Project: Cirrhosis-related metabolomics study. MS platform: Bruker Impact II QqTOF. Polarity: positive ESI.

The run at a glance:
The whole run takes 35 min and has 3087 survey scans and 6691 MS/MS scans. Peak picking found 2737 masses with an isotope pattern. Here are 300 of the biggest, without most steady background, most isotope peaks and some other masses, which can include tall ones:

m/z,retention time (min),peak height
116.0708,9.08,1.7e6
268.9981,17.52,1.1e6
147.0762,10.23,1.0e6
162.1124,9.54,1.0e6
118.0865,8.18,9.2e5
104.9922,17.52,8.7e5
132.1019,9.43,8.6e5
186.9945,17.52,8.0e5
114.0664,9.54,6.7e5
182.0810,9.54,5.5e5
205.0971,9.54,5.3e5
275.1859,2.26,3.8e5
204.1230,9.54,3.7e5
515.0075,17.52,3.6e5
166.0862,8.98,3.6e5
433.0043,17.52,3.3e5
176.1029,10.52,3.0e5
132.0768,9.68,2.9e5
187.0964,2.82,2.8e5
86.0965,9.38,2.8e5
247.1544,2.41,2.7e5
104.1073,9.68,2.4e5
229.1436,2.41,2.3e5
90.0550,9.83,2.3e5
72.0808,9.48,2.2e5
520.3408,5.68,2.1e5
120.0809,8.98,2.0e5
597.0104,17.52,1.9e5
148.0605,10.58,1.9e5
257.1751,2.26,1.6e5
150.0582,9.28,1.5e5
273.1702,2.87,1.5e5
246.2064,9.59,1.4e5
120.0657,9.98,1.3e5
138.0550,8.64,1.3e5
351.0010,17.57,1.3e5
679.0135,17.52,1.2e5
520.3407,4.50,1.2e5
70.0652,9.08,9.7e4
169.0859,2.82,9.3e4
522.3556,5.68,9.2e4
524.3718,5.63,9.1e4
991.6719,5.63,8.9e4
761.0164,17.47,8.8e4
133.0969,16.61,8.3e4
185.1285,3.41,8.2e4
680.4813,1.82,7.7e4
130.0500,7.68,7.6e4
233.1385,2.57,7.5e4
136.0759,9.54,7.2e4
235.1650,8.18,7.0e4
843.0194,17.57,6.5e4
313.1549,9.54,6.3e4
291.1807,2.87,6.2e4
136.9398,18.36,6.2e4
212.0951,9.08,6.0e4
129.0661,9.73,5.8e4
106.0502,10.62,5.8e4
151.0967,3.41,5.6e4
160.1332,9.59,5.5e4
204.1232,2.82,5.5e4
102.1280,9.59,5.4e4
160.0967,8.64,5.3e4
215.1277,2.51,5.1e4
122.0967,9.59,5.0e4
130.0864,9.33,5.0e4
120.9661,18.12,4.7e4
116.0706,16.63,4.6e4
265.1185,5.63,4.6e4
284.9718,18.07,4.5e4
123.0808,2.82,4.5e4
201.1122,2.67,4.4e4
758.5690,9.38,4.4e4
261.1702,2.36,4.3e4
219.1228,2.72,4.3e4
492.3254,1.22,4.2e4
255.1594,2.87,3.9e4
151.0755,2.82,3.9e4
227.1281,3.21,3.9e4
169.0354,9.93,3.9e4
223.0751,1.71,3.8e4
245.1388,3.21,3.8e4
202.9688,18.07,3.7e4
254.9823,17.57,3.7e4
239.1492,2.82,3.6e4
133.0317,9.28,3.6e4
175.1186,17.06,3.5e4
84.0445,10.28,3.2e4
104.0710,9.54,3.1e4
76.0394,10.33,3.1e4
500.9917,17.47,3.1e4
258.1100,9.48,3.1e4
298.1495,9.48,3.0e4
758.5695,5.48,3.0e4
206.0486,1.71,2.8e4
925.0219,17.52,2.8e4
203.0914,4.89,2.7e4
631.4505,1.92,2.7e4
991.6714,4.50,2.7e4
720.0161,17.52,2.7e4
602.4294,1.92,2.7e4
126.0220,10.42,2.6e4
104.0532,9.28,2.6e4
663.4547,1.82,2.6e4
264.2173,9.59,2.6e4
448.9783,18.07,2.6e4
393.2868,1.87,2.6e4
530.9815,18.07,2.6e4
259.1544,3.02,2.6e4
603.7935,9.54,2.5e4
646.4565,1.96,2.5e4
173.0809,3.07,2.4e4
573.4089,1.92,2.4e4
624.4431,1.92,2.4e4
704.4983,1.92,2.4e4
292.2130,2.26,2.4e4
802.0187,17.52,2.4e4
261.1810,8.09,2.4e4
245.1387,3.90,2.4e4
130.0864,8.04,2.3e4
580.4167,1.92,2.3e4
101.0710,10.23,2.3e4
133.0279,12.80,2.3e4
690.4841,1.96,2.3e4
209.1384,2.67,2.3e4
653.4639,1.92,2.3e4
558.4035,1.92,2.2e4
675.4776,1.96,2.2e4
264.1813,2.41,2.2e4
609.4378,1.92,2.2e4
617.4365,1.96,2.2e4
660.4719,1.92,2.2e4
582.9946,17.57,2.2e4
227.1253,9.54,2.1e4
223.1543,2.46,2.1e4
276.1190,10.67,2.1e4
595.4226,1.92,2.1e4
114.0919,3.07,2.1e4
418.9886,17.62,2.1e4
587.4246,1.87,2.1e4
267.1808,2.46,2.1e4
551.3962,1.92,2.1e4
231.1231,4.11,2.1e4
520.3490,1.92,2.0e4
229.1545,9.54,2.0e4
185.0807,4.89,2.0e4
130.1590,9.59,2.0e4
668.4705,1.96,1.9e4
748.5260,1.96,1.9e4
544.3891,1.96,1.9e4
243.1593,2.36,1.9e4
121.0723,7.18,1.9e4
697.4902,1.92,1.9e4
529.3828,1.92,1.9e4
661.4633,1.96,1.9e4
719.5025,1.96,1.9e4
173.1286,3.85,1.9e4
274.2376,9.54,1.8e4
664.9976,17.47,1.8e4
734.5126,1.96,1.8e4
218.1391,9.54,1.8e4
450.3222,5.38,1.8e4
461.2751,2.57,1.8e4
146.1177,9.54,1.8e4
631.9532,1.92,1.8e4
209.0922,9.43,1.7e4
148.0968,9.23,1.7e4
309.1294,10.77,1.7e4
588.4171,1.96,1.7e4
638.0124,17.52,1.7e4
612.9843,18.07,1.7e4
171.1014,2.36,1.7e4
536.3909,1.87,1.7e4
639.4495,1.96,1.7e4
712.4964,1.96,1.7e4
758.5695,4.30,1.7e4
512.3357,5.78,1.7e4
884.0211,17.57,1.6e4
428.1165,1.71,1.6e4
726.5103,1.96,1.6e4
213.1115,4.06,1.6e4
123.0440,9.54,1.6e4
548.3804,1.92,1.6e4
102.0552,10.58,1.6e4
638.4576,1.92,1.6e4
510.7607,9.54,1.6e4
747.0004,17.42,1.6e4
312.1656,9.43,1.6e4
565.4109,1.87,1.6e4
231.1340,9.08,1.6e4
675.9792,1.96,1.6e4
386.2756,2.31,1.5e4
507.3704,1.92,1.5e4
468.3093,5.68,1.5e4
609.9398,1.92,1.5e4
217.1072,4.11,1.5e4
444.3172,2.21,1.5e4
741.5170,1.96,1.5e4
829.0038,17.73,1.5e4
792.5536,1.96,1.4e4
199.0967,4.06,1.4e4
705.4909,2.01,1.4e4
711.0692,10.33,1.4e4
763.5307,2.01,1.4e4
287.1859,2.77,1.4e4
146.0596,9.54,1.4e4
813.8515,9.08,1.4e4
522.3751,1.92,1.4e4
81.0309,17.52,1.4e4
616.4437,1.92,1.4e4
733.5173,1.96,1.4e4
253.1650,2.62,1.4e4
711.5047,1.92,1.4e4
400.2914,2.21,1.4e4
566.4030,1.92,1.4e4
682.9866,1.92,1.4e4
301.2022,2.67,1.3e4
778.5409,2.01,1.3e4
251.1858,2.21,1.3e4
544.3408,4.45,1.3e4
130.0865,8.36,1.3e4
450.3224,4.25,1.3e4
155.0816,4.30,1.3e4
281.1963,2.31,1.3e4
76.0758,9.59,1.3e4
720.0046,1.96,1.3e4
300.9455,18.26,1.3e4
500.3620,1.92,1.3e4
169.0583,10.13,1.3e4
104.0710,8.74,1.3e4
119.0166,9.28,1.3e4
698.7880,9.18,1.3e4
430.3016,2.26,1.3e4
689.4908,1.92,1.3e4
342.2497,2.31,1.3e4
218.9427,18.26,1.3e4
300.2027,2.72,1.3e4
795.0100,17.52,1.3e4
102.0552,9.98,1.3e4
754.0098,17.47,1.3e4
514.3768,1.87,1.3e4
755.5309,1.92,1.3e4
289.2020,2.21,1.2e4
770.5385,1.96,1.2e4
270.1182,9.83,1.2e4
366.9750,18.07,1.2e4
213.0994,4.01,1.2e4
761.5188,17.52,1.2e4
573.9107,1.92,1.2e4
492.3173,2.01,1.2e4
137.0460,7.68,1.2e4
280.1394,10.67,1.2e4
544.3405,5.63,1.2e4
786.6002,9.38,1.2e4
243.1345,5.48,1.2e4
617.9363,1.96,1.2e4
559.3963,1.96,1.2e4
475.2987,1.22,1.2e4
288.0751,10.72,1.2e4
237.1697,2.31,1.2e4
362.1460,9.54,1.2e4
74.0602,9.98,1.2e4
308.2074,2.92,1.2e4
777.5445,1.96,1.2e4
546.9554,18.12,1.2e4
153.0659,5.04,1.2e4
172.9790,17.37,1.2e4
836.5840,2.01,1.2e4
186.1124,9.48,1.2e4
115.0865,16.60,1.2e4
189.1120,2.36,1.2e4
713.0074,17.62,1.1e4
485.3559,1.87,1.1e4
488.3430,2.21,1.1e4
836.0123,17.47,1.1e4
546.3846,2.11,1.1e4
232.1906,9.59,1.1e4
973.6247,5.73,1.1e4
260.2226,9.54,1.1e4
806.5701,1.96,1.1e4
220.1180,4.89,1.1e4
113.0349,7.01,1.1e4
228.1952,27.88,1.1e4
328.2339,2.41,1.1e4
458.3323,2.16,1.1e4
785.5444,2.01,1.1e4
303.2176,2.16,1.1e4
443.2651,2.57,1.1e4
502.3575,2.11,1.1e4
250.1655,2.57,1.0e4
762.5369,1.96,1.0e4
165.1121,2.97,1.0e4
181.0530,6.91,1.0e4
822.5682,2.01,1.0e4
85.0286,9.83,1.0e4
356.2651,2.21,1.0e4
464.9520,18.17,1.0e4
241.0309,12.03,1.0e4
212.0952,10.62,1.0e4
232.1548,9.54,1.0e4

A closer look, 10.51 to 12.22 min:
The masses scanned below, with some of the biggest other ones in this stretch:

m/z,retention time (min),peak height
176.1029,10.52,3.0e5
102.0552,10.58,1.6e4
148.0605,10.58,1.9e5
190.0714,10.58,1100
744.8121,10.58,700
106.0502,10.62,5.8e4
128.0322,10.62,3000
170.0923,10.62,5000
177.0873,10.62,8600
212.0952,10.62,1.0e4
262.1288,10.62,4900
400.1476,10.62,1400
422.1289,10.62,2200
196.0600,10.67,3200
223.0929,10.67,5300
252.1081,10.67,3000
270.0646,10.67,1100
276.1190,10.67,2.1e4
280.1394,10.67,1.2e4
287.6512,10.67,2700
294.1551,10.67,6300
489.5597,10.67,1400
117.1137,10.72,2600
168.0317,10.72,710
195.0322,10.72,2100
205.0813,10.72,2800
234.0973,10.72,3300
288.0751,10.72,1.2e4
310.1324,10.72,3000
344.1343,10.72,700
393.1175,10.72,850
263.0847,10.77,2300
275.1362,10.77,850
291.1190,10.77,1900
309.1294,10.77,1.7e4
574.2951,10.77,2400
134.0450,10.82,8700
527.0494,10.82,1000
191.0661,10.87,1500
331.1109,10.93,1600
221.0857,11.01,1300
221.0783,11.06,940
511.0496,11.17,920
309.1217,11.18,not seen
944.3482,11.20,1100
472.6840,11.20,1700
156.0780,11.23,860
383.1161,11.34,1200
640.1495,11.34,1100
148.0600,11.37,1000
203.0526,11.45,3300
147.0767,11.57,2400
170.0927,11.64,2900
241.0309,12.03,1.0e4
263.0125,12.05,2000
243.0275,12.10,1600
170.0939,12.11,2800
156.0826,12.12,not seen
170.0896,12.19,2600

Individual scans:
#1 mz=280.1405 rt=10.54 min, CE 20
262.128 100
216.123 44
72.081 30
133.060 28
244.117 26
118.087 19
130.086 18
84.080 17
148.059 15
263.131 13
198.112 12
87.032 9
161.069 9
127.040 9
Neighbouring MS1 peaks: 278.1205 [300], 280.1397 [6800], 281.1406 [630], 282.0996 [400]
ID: C11H22NO7+; most likely C11H21NO7 as [M+H]+. No structure assigned. Class: Carboxylic acids and derivatives.
Annotated peaks: 72.081 C4H10N+; 84.080 C5H10N+; 118.087 C5H12NO2+; 127.040 C6H7O3+; 130.086 C6H12NO2+; 198.112 C10H16NO3+; 216.123 C10H18NO4+ loss of CH2O2 + H2O; 244.117 C11H18NO5+ loss of 2 H2O; 262.128 C11H20NO6+ loss of H2O
Ranked candidates for C11H21NO7 [M+H]+: N-(1-Deoxy-1-fructosyl)valine, CC(C)C(NCC1(O)OC(CO)C(O)C1O)C(=O)O, p=15%; N-(1-deoxy-fructopyranos-1-yl)-valine betaine, CC(C)C(NCC1(O)OCC(O)C(O)C1O)C(=O)O, p=14%; other, p=71%

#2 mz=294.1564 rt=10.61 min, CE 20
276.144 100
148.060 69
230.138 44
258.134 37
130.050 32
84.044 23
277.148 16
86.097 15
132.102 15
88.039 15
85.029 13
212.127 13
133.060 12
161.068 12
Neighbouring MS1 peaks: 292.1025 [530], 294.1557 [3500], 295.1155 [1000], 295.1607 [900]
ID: Ion formula probably C12H24NO7+.
Annotated peaks: 84.044 C4H6NO+; 85.029 C4H5O2+; 86.097 C5H12N+; 88.039 C3H6NO2+; 130.050 C5H8NO3+; 132.102 C6H14NO2+; 148.060 C5H10NO4+; 212.127 C11H18NO3+; 230.138 C11H20NO4+ loss of CH2O2 + H2O; 258.134 C12H20NO5+ loss of 2 H2O; 276.144 C12H22NO6+ loss of H2O

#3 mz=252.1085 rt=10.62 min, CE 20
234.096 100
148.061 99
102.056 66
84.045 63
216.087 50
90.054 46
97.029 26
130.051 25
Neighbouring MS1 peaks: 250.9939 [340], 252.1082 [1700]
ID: C9H18NO7+; most likely C9H17NO7 as [M+H]+. No structure assigned.
Annotated peaks: 84.045 C4H6NO+; 90.054 C3H8NO2+; 97.029 C5H5O2+; 102.056 C4H8NO2+; 130.051 C5H8NO3+; 148.061 C5H10NO4+; 216.087 C9H14NO5+ loss of 2 H2O; 234.096 C9H16NO6+ loss of H2O

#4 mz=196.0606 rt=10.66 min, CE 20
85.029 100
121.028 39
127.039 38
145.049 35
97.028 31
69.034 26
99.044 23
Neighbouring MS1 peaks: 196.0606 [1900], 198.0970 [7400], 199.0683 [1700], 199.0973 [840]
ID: Formula only (level 4): C9H9NO4, [M+H]+.
Annotated peaks: 69.034 C4H5O+; 85.029 C4H5O2+; 97.028 C5H5O2+ loss of C4H5NO2; 99.044 C5H7O2+ loss of C4H3NO2; 121.028 C7H5O2+ loss of C2H5NO2; 127.039 C6H7O3+ loss of C3H3NO

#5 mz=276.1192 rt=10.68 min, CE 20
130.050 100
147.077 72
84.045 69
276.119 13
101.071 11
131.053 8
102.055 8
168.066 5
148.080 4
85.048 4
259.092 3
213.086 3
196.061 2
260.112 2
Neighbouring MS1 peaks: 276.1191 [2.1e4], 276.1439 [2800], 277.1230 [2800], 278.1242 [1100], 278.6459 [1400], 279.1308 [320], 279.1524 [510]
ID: Ion formula C10H18N3O6+; adduct and structure open. Class: Carboxylic acids and derivatives.
Annotated peaks: 84.045 C4H6NO+; 101.071 C4H9N2O+; 102.055 C4H8NO2+; 130.050 C5H8NO3+; 147.077 C5H11N2O3+; 168.066 C8H10NO3+; 276.119 C10H18N3O6+ (precursor)

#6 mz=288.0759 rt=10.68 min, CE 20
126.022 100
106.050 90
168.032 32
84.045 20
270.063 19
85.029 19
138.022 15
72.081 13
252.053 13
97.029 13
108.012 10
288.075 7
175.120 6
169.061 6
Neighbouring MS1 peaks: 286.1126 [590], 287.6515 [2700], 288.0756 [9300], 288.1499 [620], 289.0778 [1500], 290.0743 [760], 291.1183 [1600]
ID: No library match. No formula scored well. Mass differences fit C6H10O5 to 126.022. By mass alone: 106.050 C3H8NO3+, 85.029 C4H5O2+, 84.045 C4H6NO+, 72.081 C4H10N+. Possible markers: 84.045 (glutamate or glutamine fragment).

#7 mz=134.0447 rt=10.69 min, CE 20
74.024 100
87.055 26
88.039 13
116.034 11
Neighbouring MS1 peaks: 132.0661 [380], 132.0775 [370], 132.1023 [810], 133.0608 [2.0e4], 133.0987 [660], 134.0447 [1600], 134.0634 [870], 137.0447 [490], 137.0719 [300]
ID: [M+H]+ of C4H7NO4, probably Aspartic acid, NC(CC(=O)O)C(=O)O. Class: Carboxylic acids and derivatives.
Annotated peaks: 74.024 C2H4NO2+ loss of C2H4O2; 88.039 C3H6NO2+ loss of CH2O2; 116.034 C4H6NO3+ loss of H2O
Ranked candidates for C4H7NO4 [M+H]+: Aspartic acid, NC(CC(=O)O)C(=O)O, p=90%; other, p=10%

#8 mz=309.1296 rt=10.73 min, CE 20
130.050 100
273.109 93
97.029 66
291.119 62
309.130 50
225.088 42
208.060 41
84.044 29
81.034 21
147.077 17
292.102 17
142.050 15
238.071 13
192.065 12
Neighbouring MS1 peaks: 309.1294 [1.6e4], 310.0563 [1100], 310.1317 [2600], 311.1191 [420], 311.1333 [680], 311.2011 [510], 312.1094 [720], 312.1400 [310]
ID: C11H21N2O8+; most likely C11H20N2O8 as [M+H]+. No structure assigned. Class: Carboxylic acids and derivatives.
Annotated peaks: 81.034 C5H5O+; 84.044 C4H6NO+; 97.029 C5H5O2+; 130.050 C5H8NO3+; 142.050 C6H8NO3+; 147.077 C5H11N2O3+; 192.065 C10H10NO3+; 208.060 C10H10NO4+; 225.088 C10H13N2O4+; 238.071 C11H12NO5+; 273.109 C11H17N2O6+ loss of 2 H2O; 291.119 C11H19N2O7+ loss of H2O; 292.102 C11H18NO8+ loss of NH3; 309.130 C11H21N2O8+ (precursor)
Ranked candidates for C11H20N2O8 [M+H]+: NC(=O)CCC(NCC(=O)C(O)C(O)C(O)CO)C(=O)O, p=45%; NC(=O)CCC(NC(C=O)C(O)C(O)C(O)CO)C(=O)O (in silico), p=3%; other, p=52%

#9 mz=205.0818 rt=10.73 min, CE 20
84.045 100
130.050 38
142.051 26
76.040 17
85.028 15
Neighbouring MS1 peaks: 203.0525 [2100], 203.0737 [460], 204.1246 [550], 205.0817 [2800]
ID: C7H13N2O5+; most likely C7H12N2O5 as [M+H]+. No structure assigned.
Annotated peaks: 76.040 C2H6NO2+; 84.045 C4H6NO+; 85.028 C4H5O2+; 130.050 C5H8NO3+ loss of C2H5NO2; 142.051 C6H8NO3+ loss of CH5NO2

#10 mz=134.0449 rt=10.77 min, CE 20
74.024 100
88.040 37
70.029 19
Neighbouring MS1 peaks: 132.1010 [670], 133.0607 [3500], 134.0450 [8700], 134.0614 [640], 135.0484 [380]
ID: Aspartic acid, NC(CC(=O)O)C(=O)O; C4H7NO4, [M+H]+. No standard was run. Class: Carboxylic acids and derivatives.
Annotated peaks: 70.029 C3H4NO+ loss of CH2O2 + H2O; 74.024 C2H4NO2+ loss of C2H4O2; 88.040 C3H6NO2+ loss of CH2O2
Ranked candidates for C4H7NO4 [M+H]+: Aspartic acid, NC(CC(=O)O)C(=O)O, p=93%; other, p=7%

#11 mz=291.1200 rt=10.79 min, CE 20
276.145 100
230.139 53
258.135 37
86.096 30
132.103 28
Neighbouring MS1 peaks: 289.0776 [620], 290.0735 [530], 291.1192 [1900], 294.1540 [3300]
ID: Comes out with scan 8, whose fragments include this mass, so it may be a piece broken off in the ion source. From this scan alone: Ion formula probably C11H19N2O7+. Another ion of the same compound would help confirm this. Much of the strong signal is not assigned to this ion.

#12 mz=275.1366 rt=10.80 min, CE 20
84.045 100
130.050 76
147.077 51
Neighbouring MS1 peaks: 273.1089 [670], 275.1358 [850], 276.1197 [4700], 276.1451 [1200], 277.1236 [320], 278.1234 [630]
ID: C10H19N4O5+; most likely C10H18N4O5 as [M+H]+. No structure assigned.
Annotated peaks: 84.045 C4H6NO+; 130.050 C5H8NO3+; 147.077 C5H11N2O3+

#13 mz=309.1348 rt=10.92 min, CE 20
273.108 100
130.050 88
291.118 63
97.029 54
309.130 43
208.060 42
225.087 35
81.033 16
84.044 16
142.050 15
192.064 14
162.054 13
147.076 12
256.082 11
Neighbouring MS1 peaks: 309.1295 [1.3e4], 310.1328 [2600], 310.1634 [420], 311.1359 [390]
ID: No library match. No formula scored well. By mass alone: 84.044 C4H6NO+. Possible markers: 84.044 (glutamate or glutamine fragment).

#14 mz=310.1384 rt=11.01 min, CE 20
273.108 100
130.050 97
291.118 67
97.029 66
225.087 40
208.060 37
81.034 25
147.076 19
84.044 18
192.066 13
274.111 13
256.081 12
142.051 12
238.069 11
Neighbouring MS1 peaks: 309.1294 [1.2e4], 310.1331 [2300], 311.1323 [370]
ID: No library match. No formula scored well. By mass alone: 147.076 C5H11N2O3+, 130.050 C5H8NO3+, 84.044 C4H6NO+. Possible markers: 84.044 (glutamate or glutamine fragment).

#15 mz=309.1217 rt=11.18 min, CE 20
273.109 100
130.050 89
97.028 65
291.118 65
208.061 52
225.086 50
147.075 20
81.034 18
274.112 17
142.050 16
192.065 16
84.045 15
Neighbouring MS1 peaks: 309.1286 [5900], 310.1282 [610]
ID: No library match. No formula scored well. By mass alone: 142.050 C6H8NO3+, 130.050 C5H8NO3+, 84.045 C4H6NO+. Possible markers: 84.045 (glutamate or glutamine fragment).

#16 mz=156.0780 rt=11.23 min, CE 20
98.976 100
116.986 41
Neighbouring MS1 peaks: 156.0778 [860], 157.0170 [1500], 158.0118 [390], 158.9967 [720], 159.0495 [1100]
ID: Ion formula probably C6H10N3O2+. A better scan would help confirm this. Much of the strong signal is not assigned to this ion.

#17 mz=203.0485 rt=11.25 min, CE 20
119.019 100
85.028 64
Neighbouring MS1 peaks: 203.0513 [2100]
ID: C7H11N2O3S+; most likely C7H10N2O3S as [M+H]+. No structure assigned. Much of the strong signal is not assigned to this ion.

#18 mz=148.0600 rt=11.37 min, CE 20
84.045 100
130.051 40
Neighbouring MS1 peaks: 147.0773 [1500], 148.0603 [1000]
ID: [M+H]+ of C5H9NO4, probably glutamic acid, NC(CCC(=O)O)C(=O)O. A better scan would help confirm this.
Annotated peaks: 84.045 C4H6NO+ loss of CH2O2 + H2O; 130.051 C5H8NO3+ loss of H2O
Ranked candidates for C5H9NO4 [M+H]+: glutamic acid, NC(CCC(=O)O)C(=O)O, p=87%; other, p=13%

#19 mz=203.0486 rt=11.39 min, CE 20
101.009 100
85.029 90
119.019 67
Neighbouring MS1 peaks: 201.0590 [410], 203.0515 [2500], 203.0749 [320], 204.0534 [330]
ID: Ion formula probably C7H11N2O3S+. A better scan would help confirm this. Much of the strong signal is not assigned to this ion.

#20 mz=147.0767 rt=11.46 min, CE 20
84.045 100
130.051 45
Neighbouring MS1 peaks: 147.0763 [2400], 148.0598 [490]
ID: C5H11N2O3+; most likely C5H10N2O3 as [M+H]+. No structure assigned.
Annotated peaks: 84.045 C4H6NO+ loss of CH5NO2; 130.051 C5H8NO3+ loss of NH3
Ranked candidates for C5H10N2O3 [M+H]+: Glutamine, NC(=O)CCC(N)C(=O)O, p=44%; other, p=56%

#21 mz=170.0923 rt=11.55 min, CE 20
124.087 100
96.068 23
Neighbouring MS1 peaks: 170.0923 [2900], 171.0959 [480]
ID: C7H12N3O2+; most likely C7H11N3O2 as [M+H]+. No structure assigned. Class: Carboxylic acids and derivatives.
Annotated peaks: 124.087 C6H10N3+ loss of CH2O2
Ranked candidates for C7H11N3O2 [M+H]+: 1-Methyl-L-histidine, Cn1cnc(CC(N)C(=O)O)c1, p=24%; 3-methylhistidine, Cn1cncc1CC(N)C(=O)O, p=20%; other, p=56%

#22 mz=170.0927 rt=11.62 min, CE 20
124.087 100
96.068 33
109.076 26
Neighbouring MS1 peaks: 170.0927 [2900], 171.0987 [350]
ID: C7H12N3O2+; most likely C7H11N3O2 as [M+H]+. No structure assigned. Class: Carboxylic acids and derivatives.
Annotated peaks: 109.076 C6H9N2+ loss of CH3NO2; 124.087 C6H10N3+ loss of CH2O2
Ranked candidates for C7H11N3O2 [M+H]+: 1-Methyl-L-histidine, Cn1cnc(CC(N)C(=O)O)c1, p=40%; 3-methylhistidine, Cn1cncc1CC(N)C(=O)O, p=29%; other, p=31%

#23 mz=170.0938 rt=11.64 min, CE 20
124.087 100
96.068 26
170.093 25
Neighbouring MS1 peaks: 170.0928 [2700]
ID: C7H12N3O2+; most likely C7H11N3O2 as [M+H]+. No structure assigned. Class: Carboxylic acids and derivatives.
Annotated peaks: 124.087 C6H10N3+ loss of CH2O2; 170.093 C7H12N3O2+ (precursor)
Ranked candidates for C7H11N3O2 [M+H]+: 1-Methyl-L-histidine, Cn1cnc(CC(N)C(=O)O)c1, p=24%; 3-methylhistidine, Cn1cncc1CC(N)C(=O)O, p=20%; other, p=56%

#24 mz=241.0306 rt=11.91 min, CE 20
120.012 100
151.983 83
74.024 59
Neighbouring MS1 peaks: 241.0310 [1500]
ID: Cystine, NC(CSSCC(N)C(=O)O)C(=O)O; C6H12N2O4S2, [M+H]+. No standard was run.
Annotated peaks: 74.024 C2H4NO2+; 120.012 C3H6NO2S+; 151.983 C3H6NO2S2+ loss of C3H7NO2
Ranked candidates for C6H12N2O4S2 [M+H]+: Cystine, NC(CSSCC(N)C(=O)O)C(=O)O, p=93%; other, p=7%

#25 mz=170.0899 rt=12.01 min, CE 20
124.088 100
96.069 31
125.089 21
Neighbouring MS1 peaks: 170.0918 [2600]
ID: C7H12N3O2+; most likely C7H11N3O2 as [M+H]+. No structure assigned.
Annotated peaks: 124.088 C6H10N3+ loss of CH2O2

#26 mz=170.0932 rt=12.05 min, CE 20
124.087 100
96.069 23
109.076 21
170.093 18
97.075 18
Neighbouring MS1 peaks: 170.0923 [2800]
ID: C7H12N3O2+; most likely C7H11N3O2 as [M+H]+. No structure assigned.
Annotated peaks: 97.075 C5H9N2+ loss of C2H3NO2; 109.076 C6H9N2+ loss of CH3NO2; 124.087 C6H10N3+ loss of CH2O2; 170.093 C7H12N3O2+ (precursor)
Ranked candidates for C7H11N3O2 [M+H]+: 1-Methyl-L-histidine, Cn1cnc(CC(N)C(=O)O)c1, p=39%; 3-methylhistidine, Cn1cncc1CC(N)C(=O)O, p=29%; other, p=32%

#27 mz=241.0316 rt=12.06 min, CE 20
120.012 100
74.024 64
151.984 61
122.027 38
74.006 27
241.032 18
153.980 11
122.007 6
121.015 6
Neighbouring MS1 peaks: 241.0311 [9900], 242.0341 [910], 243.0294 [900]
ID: [M+H]+ of Cystine (C6H12N2O4S2); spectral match. NC(CSSCC(N)C(=O)O)C(=O)O. (Organic acids and derivatives > Carboxylic acids and derivatives).
Annotated peaks: 74.006 C2H4NS+; 74.024 C2H4NO2+; 120.012 C3H6NO2S+; 122.027 C3H8NO2S+; 151.984 C3H6NO2S2+ loss of C3H7NO2; 241.032 C6H13N2O4S2+ (precursor)

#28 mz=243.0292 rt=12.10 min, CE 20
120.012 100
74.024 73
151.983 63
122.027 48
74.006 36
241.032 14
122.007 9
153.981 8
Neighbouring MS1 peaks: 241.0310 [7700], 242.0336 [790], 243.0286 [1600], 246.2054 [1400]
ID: Ion formula probably C6H13N2O4S2+. The selected precursor is its M+2 isotope peak.

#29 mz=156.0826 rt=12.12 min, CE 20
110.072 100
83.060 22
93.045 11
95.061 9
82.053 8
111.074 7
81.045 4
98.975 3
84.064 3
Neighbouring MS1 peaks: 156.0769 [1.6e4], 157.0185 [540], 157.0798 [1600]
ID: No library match. No formula scored well.

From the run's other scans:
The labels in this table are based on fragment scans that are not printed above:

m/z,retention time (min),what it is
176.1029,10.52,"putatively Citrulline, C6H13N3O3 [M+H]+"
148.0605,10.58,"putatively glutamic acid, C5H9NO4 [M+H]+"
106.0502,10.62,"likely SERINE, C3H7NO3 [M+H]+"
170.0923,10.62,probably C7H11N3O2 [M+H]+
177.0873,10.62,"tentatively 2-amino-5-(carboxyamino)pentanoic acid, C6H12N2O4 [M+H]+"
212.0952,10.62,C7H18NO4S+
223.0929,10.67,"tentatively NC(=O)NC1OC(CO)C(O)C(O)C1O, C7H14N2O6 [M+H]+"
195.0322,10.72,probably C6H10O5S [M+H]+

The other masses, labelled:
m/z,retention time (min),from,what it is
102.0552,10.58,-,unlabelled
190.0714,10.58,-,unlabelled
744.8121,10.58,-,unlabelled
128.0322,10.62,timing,probably [M+Na]+ of the molecule that gives 106.0502 (likely SERINE)
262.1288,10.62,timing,probably [M+H-H2O]+ of the molecule that gives 280.1394 (C11H21NO7)
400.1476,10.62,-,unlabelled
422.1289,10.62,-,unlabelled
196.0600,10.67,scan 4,probably C9H9NO4 [M+H]+
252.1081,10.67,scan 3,probably C9H17NO7 [M+H]+
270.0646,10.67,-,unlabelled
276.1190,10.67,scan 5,C10H18N3O6+
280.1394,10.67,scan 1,probably C11H21NO7 [M+H]+
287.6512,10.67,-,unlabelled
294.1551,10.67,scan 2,tentatively C12H24NO7+
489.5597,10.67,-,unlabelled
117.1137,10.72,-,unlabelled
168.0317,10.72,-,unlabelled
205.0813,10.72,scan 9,probably C7H12N2O5 [M+H]+
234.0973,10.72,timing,probably [M+H-H2O]+ of the molecule that gives 252.1081 (C9H17NO7)
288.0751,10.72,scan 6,unlabelled
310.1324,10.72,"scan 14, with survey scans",probably an isotope peak of 309.1294
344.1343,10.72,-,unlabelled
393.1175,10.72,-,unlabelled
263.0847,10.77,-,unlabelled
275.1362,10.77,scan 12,probably C10H18N4O5 [M+H]+
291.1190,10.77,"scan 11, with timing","C11H19N2O7+, probably an in-source fragment of the molecule that gives 309.1294 (C11H20N2O8)"
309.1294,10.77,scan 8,probably C11H20N2O8 [M+H]+
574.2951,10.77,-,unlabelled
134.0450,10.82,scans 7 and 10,"likely Aspartic acid, C4H7NO4 [M+H]+"
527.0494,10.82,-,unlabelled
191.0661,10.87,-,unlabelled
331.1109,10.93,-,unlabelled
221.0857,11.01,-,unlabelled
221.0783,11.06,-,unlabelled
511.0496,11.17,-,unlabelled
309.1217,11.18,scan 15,unlabelled
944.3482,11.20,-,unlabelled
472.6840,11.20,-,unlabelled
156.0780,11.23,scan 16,tentatively C6H10N3O2+ (the spectrum may be mixed)
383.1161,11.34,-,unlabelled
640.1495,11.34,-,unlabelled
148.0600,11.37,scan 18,"likely glutamic acid, C5H9NO4 [M+H]+"
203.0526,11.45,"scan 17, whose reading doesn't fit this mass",unlabelled
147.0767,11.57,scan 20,probably C5H10N2O3 [M+H]+
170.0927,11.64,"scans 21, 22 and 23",probably C7H11N3O2 [M+H]+
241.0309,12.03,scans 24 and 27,"Cystine, C6H12N2O4S2 [M+H]+"
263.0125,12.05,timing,probably [M+Na]+ of the molecule that gives 241.0309 (Cystine)
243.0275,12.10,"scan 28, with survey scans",probably an isotope peak of 241.0309
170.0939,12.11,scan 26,probably C7H11N3O2 [M+H]+
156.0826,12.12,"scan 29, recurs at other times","unlabelled (perhaps background, or a peak's tail)"
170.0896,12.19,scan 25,probably C7H11N3O2 [M+H]+

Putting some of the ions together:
- At 10.62 min, 2 masses probably come from one molecule, likely SERINE (C3H7NO3): 106.0502 [M+H]+ and 128.0322 [M+Na]+.
- At 10.67 min, 2 masses probably come from one molecule, C11H21NO7: 280.1394 [M+H]+ and 262.1288 [M+H-H2O]+.
- At 10.67 min, 2 masses probably come from one molecule, C9H17NO7: 252.1081 [M+H]+ and 234.0973 [M+H-H2O]+.
- At 10.77 min, 2 masses probably come from one molecule, C11H20N2O8: 309.1294 [M+H]+ and 291.1190 fragment.
- At 12.03 min, 2 masses probably come from one molecule, Cystine (C6H12N2O4S2): 241.0309 [M+H]+ and 263.0125 [M+Na]+.